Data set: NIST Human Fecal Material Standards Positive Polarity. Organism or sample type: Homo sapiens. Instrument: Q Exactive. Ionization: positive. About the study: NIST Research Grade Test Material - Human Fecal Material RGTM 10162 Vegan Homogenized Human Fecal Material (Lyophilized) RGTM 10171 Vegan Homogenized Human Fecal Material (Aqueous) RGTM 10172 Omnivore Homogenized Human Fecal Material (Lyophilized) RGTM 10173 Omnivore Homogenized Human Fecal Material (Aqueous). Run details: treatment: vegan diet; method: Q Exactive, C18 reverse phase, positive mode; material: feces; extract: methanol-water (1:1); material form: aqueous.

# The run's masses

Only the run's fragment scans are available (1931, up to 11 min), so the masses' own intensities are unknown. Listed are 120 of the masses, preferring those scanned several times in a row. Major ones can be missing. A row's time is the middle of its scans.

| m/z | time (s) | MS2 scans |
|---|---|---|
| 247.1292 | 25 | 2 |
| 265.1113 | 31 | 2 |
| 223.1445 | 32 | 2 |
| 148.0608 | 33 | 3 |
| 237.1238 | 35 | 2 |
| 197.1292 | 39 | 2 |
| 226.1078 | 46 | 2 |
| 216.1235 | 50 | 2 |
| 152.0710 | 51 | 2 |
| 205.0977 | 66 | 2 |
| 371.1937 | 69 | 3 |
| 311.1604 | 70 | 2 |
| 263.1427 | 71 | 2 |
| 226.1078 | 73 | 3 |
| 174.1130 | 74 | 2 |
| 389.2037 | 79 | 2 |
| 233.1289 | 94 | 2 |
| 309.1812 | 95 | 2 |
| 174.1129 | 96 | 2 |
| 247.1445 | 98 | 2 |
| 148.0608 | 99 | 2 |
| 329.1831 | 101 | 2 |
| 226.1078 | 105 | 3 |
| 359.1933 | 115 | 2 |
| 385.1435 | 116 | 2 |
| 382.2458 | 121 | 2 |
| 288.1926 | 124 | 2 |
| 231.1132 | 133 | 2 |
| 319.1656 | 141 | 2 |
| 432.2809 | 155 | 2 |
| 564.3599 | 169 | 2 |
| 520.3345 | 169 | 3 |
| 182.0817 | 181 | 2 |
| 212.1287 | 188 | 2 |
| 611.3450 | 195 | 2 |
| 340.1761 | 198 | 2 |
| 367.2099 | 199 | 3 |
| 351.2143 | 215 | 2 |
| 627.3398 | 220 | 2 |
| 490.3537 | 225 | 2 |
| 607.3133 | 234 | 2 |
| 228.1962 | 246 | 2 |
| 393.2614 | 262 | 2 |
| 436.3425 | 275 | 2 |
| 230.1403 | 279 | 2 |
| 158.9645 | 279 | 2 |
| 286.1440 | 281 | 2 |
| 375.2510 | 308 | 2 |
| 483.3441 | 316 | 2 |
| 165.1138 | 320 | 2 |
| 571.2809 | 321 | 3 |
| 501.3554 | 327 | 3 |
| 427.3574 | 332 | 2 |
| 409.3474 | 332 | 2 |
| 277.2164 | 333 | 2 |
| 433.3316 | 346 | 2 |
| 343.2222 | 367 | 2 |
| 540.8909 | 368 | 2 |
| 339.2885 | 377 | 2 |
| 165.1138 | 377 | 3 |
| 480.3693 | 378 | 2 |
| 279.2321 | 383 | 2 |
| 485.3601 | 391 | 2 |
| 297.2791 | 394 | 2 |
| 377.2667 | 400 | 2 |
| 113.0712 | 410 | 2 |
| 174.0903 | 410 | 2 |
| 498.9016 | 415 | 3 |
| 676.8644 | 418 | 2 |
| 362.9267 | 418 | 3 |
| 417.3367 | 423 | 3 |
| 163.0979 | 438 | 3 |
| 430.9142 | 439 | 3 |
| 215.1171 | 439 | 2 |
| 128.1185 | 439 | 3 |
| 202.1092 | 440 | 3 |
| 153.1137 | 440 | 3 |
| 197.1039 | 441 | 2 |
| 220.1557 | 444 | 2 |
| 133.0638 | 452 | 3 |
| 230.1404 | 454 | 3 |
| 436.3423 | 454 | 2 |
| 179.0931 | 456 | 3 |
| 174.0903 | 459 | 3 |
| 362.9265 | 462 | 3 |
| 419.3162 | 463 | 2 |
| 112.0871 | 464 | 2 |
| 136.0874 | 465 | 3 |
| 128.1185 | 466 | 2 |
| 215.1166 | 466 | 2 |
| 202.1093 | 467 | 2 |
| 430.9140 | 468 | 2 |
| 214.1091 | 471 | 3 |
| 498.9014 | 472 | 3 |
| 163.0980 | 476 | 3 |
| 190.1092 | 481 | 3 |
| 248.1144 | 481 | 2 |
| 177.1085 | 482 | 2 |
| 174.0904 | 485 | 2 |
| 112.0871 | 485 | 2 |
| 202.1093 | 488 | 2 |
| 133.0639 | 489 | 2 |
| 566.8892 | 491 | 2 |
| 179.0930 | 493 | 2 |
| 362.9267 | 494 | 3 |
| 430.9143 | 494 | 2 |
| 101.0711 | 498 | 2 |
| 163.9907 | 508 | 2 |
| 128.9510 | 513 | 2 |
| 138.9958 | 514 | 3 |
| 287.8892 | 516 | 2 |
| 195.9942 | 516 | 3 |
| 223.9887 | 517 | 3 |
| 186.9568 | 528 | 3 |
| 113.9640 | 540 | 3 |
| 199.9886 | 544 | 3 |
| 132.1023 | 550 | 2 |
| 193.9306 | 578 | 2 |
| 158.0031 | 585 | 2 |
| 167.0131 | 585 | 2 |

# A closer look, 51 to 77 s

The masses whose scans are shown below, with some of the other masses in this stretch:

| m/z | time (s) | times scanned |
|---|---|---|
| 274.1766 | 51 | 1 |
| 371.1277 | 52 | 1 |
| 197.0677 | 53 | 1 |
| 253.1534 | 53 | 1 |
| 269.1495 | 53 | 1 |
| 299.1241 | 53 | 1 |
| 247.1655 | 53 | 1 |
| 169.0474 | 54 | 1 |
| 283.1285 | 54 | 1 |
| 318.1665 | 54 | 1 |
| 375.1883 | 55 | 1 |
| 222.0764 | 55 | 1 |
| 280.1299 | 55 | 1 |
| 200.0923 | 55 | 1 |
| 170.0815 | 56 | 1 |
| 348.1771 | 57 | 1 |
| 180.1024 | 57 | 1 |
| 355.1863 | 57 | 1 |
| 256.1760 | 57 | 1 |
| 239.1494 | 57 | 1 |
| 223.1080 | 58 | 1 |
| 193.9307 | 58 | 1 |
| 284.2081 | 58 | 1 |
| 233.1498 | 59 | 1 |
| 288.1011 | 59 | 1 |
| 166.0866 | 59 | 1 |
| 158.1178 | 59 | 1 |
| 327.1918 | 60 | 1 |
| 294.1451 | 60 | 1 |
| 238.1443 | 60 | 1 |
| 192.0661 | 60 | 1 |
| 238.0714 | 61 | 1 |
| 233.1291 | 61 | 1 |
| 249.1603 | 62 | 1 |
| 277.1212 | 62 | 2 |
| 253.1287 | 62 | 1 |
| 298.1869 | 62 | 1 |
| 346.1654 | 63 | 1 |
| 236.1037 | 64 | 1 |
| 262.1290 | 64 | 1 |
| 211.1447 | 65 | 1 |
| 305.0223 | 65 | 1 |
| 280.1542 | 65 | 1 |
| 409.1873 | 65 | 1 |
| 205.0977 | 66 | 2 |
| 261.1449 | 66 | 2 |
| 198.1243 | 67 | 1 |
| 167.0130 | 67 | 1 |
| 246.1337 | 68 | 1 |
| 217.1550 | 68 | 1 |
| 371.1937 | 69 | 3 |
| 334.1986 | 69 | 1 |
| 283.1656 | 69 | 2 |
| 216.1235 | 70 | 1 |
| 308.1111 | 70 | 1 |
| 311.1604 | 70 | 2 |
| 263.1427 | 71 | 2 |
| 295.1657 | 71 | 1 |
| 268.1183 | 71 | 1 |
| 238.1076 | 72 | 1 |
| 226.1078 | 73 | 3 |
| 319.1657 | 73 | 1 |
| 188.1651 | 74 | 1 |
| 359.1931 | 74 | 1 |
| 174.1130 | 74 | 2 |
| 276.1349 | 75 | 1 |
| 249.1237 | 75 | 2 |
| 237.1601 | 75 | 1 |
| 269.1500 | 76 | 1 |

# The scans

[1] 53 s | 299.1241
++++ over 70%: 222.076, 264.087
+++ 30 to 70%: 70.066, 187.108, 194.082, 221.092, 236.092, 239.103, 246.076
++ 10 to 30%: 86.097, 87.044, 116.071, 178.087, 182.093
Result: Tentative composition C13H19N2O6+.
Peaks: 264.087 C13H14NO5+ (H2O + NH3 lost); 246.076 C13H12NO4+ (2 H2O + NH3 lost); 239.103 C11H15N2O4+ (C2H4O2 lost); 236.092 C12H14NO4+ (CH5NO2 lost); 222.076 C11H12NO4+ (C2H7NO2 lost); 221.092 C11H13N2O3+ (C2H6O3 lost); 194.082 C10H12NO3+; 187.108 C8H15N2O3+; 178.087 C10H12NO2+; 116.071 C5H10NO2+; 87.044 C4H7O2+; 86.097 C5H12N+; 70.066 C4H8N+
Chance of each structure for C13H15NO6 [M+NH4]+: O=C(O)CCc1cc(O)c2n(c1=O)C(C(=O)O)CCC2: 16%; none of these: 84%

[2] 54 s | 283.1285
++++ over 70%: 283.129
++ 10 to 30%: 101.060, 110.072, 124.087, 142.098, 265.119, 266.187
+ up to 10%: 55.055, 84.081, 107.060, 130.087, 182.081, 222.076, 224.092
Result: Tentative composition C13H19N2O5+. This scan alone may not settle the call.
Peaks: 283.129 C13H19N2O5+ precursor; 265.119 C13H17N2O4+ (H2O lost); 224.092 C11H14NO4+ (C2H5NO lost); 222.076 C11H12NO4+ (C2H7NO lost); 182.081 C9H12NO3+; 130.087 C6H12NO2+; 107.060 C6H7N2+; 101.060 C5H9O2+; 84.081 C5H10N+; 55.055 C4H7+

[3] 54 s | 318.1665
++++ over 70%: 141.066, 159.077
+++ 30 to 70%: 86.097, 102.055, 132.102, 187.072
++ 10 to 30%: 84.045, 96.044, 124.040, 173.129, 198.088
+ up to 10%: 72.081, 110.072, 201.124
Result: [M+H]+ of C13H23N3O6; a weak lead is Gly-Glu-Leu, CC(C)CC(NC(=O)C(CCC(=O)O)NC(=O)CN)C(=O)O or something close to it. Likely class: Carboxylic acids and derivatives.
Peaks: 201.124 C9H17N2O3+; 198.088 C8H12N3O3+; 187.072 C7H11N2O4+; 173.129 C8H17N2O2+; 159.077 C6H11N2O3+; 141.066 C6H9N2O2+; 132.102 C6H14NO2+; 124.040 C6H6NO2+; 110.072 C5H8N3+; 102.055 C4H8NO2+; 96.044 C5H6NO+; 86.097 C5H12N+; 84.045 C4H6NO+; 72.081 C4H10N+
Chance of each structure for C13H23N3O6 [M+H]+: Gly-Glu-Leu, CC(C)CC(NC(=O)C(CCC(=O)O)NC(=O)CN)C(=O)O: 33%; Gly-Glu-Ile, CCC(C)C(NC(=O)C(CCC(=O)O)NC(=O)CN)C(=O)O: 9%; none of these: 58%

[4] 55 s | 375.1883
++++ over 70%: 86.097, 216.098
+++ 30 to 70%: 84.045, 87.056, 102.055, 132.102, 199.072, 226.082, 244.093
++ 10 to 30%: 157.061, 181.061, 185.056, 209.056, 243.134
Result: [M+H]+ of C15H26N4O7; a weak lead is Asn-Glu-Ile, CCC(C)C(NC(=O)C(CCC(=O)O)NC(=O)C(N)CC(N)=O)C(=O)O or something close to it. Likely class: Polypeptides.
Peaks: 244.093 C9H14N3O5+; 243.134 C11H19N2O4+; 226.082 C9H12N3O4+; 216.098 C8H14N3O4+; 199.072 C8H11N2O4+; 185.056 C7H9N2O4+; 181.061 C8H9N2O3+; 157.061 C6H9N2O3+; 132.102 C6H14NO2+; 102.055 C4H8NO2+; 87.056 C3H7N2O+; 86.097 C5H12N+; 84.045 C4H6NO+
Chance of each structure for C15H26N4O7 [M+H]+: Asn-Glu-Ile, CCC(C)C(NC(=O)C(CCC(=O)O)NC(=O)C(N)CC(N)=O)C(=O)O: 34%; Asn-Glu-Leu, CC(C)CC(NC(=O)C(CCC(=O)O)NC(=O)C(N)CC(N)=O)C(=O)O: 3%; none of these: 63%

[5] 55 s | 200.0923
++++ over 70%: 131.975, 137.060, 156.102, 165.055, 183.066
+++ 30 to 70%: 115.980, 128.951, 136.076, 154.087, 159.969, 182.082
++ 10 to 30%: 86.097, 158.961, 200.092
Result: Tentative composition C9H14NO4+.
Peaks: 200.092 C9H14NO4+ precursor; 183.066 C9H11O4+ (NH3 lost); 182.082 C9H12NO3+ (H2O lost); 165.055 C9H9O3+ (H2O + NH3 lost); 156.102 C8H14NO2+ (CO2 lost); 154.087 C8H12NO2+ (CH2O2 lost); 137.060 C8H9O2+ (CH5NO2 lost)

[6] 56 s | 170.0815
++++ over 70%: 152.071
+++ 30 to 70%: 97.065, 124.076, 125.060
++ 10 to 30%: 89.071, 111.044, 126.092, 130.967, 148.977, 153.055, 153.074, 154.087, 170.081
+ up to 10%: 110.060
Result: Ion formula C8H12NO3+; adduct and structure open.
Peaks: 170.081 C8H12NO3+ precursor; 153.055 C8H9O3+ (NH3 lost); 152.071 C8H10NO2+ (H2O lost); 126.092 C7H12NO+ (CO2 lost); 125.060 C7H9O2+ (CH3NO lost); 124.076 C7H10NO+ (CH2O2 lost); 111.044 C6H7O2+ (C2H5NO lost); 110.060 C6H8NO+ (C2H4O2 lost); 97.065 C6H9O+ (C2H3NO2 lost)

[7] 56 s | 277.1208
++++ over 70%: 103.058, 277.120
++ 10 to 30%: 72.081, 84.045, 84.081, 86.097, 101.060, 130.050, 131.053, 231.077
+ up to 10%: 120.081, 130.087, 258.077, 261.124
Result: Small ions: 130.087 C6H12NO2+, 130.050 C5H8NO3+, 120.081 C8H10N+, 101.060 C5H9O2+, 86.097 C5H12N+, 84.081 C5H10N+, 84.045 C4H6NO+, 72.081 C4H10N+. Often a marker: 84.081 (lysine or pipecolate immonium), 84.045 (glutamate or glutamine fragment); isomers are possible. No formula scored well. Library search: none.

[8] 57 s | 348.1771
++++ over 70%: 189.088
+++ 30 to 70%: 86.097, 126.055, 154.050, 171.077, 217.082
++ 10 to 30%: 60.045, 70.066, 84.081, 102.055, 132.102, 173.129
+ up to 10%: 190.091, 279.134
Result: C14H26N3O7+; most likely C14H25N3O7 as [M+H]+. No structure assigned.
Peaks: 217.082 C8H13N2O5+; 189.088 C7H13N2O4+; 173.129 C8H17N2O2+; 171.077 C7H11N2O3+; 154.050 C7H8NO3+; 132.102 C6H14NO2+; 126.055 C6H8NO2+; 102.055 C4H8NO2+; 86.097 C5H12N+; 84.081 C5H10N+; 70.066 C4H8N+; 60.045 C2H6NO+
Chance of each structure for C14H25N3O7 [M+H]+: Ser-Glu-Leu, CC(C)CC(NC(=O)C(CCC(=O)O)NC(=O)C(N)CO)C(=O)O: 24%; Ser-Glu-Ile, CCC(C)C(NC(=O)C(CCC(=O)O)NC(=O)C(N)CO)C(=O)O: 7%; none of these: 69%

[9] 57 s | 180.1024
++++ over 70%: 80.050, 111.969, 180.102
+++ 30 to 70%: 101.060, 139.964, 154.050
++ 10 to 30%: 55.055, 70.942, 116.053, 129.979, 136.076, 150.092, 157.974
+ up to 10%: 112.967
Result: Tentative composition C10H14NO2+.

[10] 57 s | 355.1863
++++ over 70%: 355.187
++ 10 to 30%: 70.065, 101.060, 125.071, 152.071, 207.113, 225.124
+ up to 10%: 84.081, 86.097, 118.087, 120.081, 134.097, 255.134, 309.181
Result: Precursor loses CH2O2 to 309.181. Formula candidates: C17H27N2O6+ 0.79. If right, neutral C17H26N2O6, [M+H]+. Assuming C17H27N2O6+: assigned product ions: 309.181 C16H25N2O4+, 255.134 C12H19N2O4+, 225.124 C11H17N2O3+, 207.113 C11H15N2O2+, 152.071 C8H10NO2+, 134.097 C9H12N+, 125.071 C6H9N2O+, 120.081 C8H10N+, 118.087 C5H12NO2+, 101.060 C5H9O2+, 86.097 C5H12N+, 84.081 C5H10N+, 70.065 C4H8N+. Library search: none.

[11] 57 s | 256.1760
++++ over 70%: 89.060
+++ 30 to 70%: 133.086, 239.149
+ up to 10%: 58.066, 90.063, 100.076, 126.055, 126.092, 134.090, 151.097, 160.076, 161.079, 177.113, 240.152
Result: [M+NH4]+ of C10H22O6, probably pentaethylene glycol, OCCOCCOCCOCCOCCO.
Peaks: 239.149 C10H23O6+ (NH3 lost); 177.113 C8H17O4+ (piece *CCOCCOCCOCCO); 151.097 C6H15O4+ (piece *OCCOCCOCCO); 133.086 C6H13O3+ (piece *CCOCCOCCO); 89.060 C4H9O2+ (piece *CCOCCO)
Chance of each structure for C10H22O6 [M+NH4]+: pentaethylene glycol, OCCOCCOCCOCCOCCO: 88%; none of these: 12%

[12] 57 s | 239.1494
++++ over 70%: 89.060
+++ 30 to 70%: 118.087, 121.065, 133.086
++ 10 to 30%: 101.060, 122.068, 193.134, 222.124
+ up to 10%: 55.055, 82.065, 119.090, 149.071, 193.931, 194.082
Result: Elutes with scan 11, and the two masses fit one molecule, C10H22O6, as [M+NH4]+ there and [M+H]+ here. [M+H]+ of C10H22O6; a weak lead is pentaethylene glycol, OCCOCCOCCOCCOCCO or something close to it.
Peaks: 133.086 C6H13O3+; 121.065 C8H9O+; 101.060 C5H9O2+; 89.060 C4H9O2+; 55.055 C4H7+
Chance of each structure for C10H22O6 [M+H]+: pentaethylene glycol, OCCOCCOCCOCCOCCO: 45%; none of these: 55%

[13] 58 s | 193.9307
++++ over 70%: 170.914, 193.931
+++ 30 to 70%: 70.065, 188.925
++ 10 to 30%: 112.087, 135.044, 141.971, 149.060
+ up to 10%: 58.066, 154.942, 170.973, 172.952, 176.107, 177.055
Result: Reads as iron adduct ion (FeC3H5NO3Cl+). This scan alone may not settle the call.

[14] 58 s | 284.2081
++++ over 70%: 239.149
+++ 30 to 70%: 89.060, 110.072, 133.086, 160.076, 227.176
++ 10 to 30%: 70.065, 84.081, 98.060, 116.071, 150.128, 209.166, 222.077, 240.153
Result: Small ions: 110.072 C5H8N3+, 84.081 C5H10N+, 70.065 C4H8N+. Often a marker: 110.072 (histidine immonium), 70.065 (proline immonium); isomers are possible. No formula scored well. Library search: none.

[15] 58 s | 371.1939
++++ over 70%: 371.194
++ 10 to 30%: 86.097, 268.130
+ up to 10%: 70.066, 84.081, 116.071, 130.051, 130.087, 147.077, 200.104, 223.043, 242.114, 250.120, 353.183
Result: Precursor loses H2O to 353.183. Small ions: 147.077 C5H11N2O3+, 130.087 C6H12NO2+, 130.051 C5H8NO3+, 116.071 C5H10NO2+, 86.097 C5H12N+, 84.081 C5H10N+, 70.066 C4H8N+. Often a marker: 86.097 (leucine or isoleucine immonium), 84.081 (lysine or pipecolate immonium), 70.066 (proline immonium); isomers are possible. Formula candidates: C16H27N4O6+ 0.36. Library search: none.

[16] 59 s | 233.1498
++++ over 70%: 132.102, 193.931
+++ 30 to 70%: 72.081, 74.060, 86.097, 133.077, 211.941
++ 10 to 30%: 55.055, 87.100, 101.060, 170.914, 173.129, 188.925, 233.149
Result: C10H21N2O4+; most likely C10H20N2O4 as [M+H]+. No structure assigned.
Peaks: 233.149 C10H21N2O4+ precursor; 173.129 C8H17N2O2+ (C2H4O2 lost); 133.077 C8H9N2+; 132.102 C6H14NO2+; 101.060 C5H9O2+; 86.097 C5H12N+; 74.060 C3H8NO+; 72.081 C4H10N+; 55.055 C4H7+
Chance of each structure for C10H20N2O4 [M+H]+: COC(=O)C(NC(=O)C(N)C(C)O)C(C)C (in silico): 23%; none of these: 77%

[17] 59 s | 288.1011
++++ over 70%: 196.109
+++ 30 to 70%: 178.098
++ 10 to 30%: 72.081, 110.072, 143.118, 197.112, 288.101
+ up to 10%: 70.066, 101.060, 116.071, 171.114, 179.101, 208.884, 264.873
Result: Small ions: 171.114 C8H15N2O2+, 143.118 C7H15N2O+, 110.072 C5H8N3+, 72.081 C4H10N+. Often a marker: 110.072 (histidine immonium); isomers are possible. Formula candidates: C11H18N3O4S+ 0.11. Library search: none.

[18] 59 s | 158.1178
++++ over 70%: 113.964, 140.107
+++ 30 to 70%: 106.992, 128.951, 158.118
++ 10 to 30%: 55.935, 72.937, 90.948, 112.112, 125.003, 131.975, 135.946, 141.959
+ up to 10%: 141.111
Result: Ion formula C8H16NO2+; adduct and structure open. Much of the strong signal is not assigned to this ion.

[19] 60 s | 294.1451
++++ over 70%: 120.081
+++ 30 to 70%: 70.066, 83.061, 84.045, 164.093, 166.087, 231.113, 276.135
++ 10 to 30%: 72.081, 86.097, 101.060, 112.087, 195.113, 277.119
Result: [M+H]+ of C14H19N3O4; a weak lead is Gln-Phe, NC(=O)CCC(N)C(=O)NC(Cc1ccccc1)C(=O)O or something close to it.
Peaks: 277.119 C14H17N2O4+ (NH3 lost); 276.135 C14H18N3O3+ (H2O lost); 231.113 C13H15N2O2+ (CH5NO2 lost); 195.113 C10H15N2O2+ (C4H5NO2 lost); 166.087 C9H12NO2+; 120.081 C8H10N+; 112.087 C5H10N3+; 101.060 C5H9O2+; 86.097 C5H12N+; 84.045 C4H6NO+; 83.061 C4H7N2+; 72.081 C4H10N+; 70.066 C4H8N+

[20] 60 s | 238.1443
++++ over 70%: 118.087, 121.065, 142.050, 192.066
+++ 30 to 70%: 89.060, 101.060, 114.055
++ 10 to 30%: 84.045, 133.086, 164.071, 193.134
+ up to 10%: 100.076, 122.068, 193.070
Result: C13H20NO3+; most likely C13H19NO3 as [M+H]+. No structure assigned.
Peaks: 164.071 C9H10NO2+ (C4H10O lost); 142.050 C6H8NO3+ (C7H12 lost); 121.065 C8H9O+; 118.087 C5H12NO2+; 114.055 C5H8NO2+; 101.060 C5H9O2+; 100.076 C5H10NO+; 84.045 C4H6NO+

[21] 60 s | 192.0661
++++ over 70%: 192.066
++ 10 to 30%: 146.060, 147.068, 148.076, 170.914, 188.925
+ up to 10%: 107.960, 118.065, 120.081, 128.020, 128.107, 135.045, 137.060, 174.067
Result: Ion formula C10H10NO3+; adduct and structure open. Possibly formed in the source.

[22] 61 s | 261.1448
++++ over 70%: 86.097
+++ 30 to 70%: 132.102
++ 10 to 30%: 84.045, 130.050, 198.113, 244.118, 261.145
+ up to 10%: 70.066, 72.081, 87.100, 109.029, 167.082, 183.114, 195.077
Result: Tentative: gamma-Glutamylleucine (C11H20N2O5, [M+H]+), CC(C)CC(NC(=O)CCC(N)C(=O)O)C(=O)O, or a close isomer.
Peaks: 261.145 C11H21N2O5+ precursor; 244.118 C11H18NO5+ (NH3 lost); 198.113 C10H16NO3+ (CH5NO2 lost); 132.102 C6H14NO2+; 130.050 C5H8NO3+; 86.097 C5H12N+; 84.045 C4H6NO+

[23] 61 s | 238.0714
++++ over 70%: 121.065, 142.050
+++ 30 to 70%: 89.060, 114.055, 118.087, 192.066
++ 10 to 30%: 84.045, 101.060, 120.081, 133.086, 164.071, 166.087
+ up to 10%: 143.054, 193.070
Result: C11H12NO5+; most likely C11H11NO5 as [M+H]+. No structure assigned. Likely class: Carboxylic acids and derivatives.
Peaks: 192.066 C10H10NO3+ (CH2O2 lost); 166.087 C9H12NO2+ (C2O3 lost); 164.071 C9H10NO2+ (C2H2O3 lost); 142.050 C6H8NO3+ (C5H4O2 lost); 121.065 C8H9O+; 120.081 C8H10N+; 114.055 C5H8NO2+; 101.060 C5H9O2+; 84.045 C4H6NO+
Chance of each structure for C11H11NO5 [M+H]+: O=C(CN1C(=O)CCC1C(=O)O)c1ccco1: 48%; none of these: 52%

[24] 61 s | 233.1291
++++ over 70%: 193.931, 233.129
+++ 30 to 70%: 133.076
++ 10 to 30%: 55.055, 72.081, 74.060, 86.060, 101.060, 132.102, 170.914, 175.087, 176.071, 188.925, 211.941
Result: Tentative composition C13H17N2O2+. This spectrum alone may not be enough to confirm it.

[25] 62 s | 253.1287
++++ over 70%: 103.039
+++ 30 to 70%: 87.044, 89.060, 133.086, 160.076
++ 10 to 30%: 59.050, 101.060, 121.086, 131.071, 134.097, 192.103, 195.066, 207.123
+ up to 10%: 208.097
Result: C10H21O7+; most likely C10H20O7 as [M+H]+. No structure assigned.
Peaks: 207.123 C9H19O5+ (CH2O2 lost); 133.086 C6H13O3+; 131.071 C6H11O3+; 121.086 C5H13O3+; 103.039 C4H7O3+; 101.060 C5H9O2+; 89.060 C4H9O2+; 87.044 C4H7O2+; 59.050 C3H7O+

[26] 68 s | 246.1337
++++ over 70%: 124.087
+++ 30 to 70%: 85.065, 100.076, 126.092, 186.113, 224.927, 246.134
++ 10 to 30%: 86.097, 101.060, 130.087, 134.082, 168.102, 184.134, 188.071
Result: C11H20NO5+; most likely C11H19NO5 as [M+H]+. No structure assigned.
Peaks: 246.134 C11H20NO5+ precursor; 186.113 C9H16NO3+ (C2H4O2 lost); 184.134 C10H18NO2+ (CH2O3 lost); 168.102 C9H14NO2+ (C2H6O3 lost); 134.082 C5H12NO3+; 130.087 C6H12NO2+; 126.092 C7H12NO+; 101.060 C5H9O2+; 100.076 C5H10NO+; 86.097 C5H12N+; 85.065 C5H9O+

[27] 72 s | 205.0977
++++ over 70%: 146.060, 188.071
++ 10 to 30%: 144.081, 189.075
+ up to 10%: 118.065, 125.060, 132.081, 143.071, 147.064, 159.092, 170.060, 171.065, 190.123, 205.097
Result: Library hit: Tryptophan; C11H12N2O2; [M+H]+; c1cccc2c(CC(N)C(=O)O)c[nH]c12. Ambiguous: O=C(O)CNCc1c[nH]c2ccccc12 fits too.
Peaks: 205.097 C11H13N2O2+ precursor; 188.071 C11H10NO2+ (NH3 lost); 170.060 C11H8NO+ (H2O + NH3 lost); 159.092 C10H11N2+ (CH2O2 lost); 146.060 C9H8NO+ (C2H5NO lost); 144.081 C10H10N+ (CH3NO2 lost); 132.081 C9H10N+ (C2H3NO2 lost); 118.065 C8H8N+ (C3H5NO2 lost)

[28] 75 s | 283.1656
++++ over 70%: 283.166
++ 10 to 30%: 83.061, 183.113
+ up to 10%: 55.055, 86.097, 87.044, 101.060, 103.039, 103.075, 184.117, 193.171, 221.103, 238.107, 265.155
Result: Tentative composition C14H23N2O4+.
Peaks: 283.166 C14H23N2O4+ precursor; 265.155 C14H21N2O3+ (H2O lost); 238.107 C12H16NO4+ (C2H7N lost); 193.171 C12H21N2+ (C2H2O4 lost); 183.113 C9H15N2O2+; 103.075 C5H11O2+; 103.039 C4H7O3+; 101.060 C5H9O2+; 87.044 C4H7O2+; 86.097 C5H12N+; 83.061 C4H7N2+; 55.055 C4H7+
Chance of each structure for C14H23N2O4 [M]+: Cc1n(CCCCC(=O)O)cc[n+]1CCCCC(=O)O (in silico): 16%; none of these: 84%

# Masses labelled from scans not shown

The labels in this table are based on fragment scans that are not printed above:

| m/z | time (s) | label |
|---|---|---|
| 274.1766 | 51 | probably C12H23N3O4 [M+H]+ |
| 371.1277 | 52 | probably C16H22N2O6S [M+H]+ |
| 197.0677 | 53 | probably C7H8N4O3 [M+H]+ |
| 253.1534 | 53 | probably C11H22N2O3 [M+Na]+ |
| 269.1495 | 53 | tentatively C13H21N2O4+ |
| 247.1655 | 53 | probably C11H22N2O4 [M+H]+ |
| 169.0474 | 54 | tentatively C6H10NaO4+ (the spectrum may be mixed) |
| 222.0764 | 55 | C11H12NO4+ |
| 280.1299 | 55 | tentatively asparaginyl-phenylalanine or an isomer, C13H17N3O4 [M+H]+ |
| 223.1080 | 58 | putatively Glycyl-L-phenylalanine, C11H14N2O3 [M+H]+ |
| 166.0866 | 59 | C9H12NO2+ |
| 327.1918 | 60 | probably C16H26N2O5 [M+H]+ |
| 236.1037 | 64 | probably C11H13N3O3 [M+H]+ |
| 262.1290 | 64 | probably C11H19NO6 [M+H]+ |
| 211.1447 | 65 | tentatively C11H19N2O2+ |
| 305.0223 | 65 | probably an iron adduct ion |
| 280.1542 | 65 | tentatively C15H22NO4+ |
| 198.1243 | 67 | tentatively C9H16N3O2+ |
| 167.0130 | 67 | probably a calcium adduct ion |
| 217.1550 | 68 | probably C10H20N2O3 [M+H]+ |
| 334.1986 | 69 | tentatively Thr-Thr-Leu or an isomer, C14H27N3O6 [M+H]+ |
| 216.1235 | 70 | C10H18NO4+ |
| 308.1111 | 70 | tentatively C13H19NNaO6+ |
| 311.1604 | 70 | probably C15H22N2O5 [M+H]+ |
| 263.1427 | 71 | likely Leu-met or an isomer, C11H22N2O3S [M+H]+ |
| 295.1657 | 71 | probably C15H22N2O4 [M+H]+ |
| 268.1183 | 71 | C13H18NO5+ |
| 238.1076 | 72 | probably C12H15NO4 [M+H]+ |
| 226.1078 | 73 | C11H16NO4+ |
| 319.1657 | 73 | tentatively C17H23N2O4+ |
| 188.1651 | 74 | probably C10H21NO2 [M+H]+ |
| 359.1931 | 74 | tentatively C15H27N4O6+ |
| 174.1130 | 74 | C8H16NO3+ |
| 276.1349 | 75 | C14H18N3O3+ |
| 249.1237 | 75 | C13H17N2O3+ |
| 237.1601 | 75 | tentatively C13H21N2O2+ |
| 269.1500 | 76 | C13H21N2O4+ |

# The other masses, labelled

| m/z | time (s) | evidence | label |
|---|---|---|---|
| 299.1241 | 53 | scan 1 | tentatively C13H19N2O6+ |
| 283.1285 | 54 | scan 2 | tentatively C13H19N2O5+ |
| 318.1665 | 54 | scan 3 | tentatively Gly-Glu-Leu or an isomer, C13H23N3O6 [M+H]+ |
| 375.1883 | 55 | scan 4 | tentatively Asn-Glu-Ile or an isomer, C15H26N4O7 [M+H]+ |
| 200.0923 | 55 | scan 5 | tentatively C9H14NO4+ |
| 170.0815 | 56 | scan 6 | C8H12NO3+ |
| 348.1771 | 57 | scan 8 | probably C14H25N3O7 [M+H]+ |
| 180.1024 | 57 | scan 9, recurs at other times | tentatively C10H14NO2+ (perhaps background, or a peak's tail) |
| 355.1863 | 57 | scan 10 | not assigned |
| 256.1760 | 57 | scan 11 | likely pentaethylene glycol, C10H22O6 [M+NH4]+, usually a lab contaminant |
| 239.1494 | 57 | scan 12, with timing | probably [M+H]+ of the molecule that gives 256.1760 (likely pentaethylene glycol), usually a lab contaminant |
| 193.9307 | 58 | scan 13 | probably an iron adduct ion |
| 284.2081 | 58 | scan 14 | not assigned |
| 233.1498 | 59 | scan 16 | probably C10H20N2O4 [M+H]+ |
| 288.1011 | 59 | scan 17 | not assigned |
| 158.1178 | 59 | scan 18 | probably C8H16NO2+ (the spectrum may be mixed) |
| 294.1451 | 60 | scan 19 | tentatively Gln-Phe or an isomer, C14H19N3O4 [M+H]+ |
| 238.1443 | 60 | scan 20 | probably C13H19NO3 [M+H]+ |
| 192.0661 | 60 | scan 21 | probably C10H10NO3+ |
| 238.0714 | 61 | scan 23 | probably C11H11NO5 [M+H]+ |
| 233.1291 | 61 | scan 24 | tentatively C13H17N2O2+ |
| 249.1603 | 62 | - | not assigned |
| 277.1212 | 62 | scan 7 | not assigned |
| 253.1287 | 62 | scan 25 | probably C10H20O7 [M+H]+ |
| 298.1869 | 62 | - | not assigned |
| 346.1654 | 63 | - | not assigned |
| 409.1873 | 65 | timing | probably [2M+H]+ of the molecule that gives 205.0977 (putatively Tryptophan or an isomer) |
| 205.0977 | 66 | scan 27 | putatively Tryptophan or an isomer, C11H12N2O2 [M+H]+ |
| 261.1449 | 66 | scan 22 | tentatively gamma-Glutamylleucine or an isomer, C11H20N2O5 [M+H]+ |
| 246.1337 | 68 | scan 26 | probably C11H19NO5 [M+H]+ |
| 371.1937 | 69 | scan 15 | not assigned |
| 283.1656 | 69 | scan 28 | tentatively C14H23N2O4+ |

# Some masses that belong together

- At 57 s, 2 masses probably come from one molecule, likely pentaethylene glycol (C10H22O6), usually a lab contaminant: 256.1760 [M+NH4]+ and 239.1494 [M+H]+.
- At 66 s, 2 masses probably come from one molecule, putatively Tryptophan or an isomer (C11H12N2O2): 205.0977 [M+H]+ and 409.1873 [2M+H]+.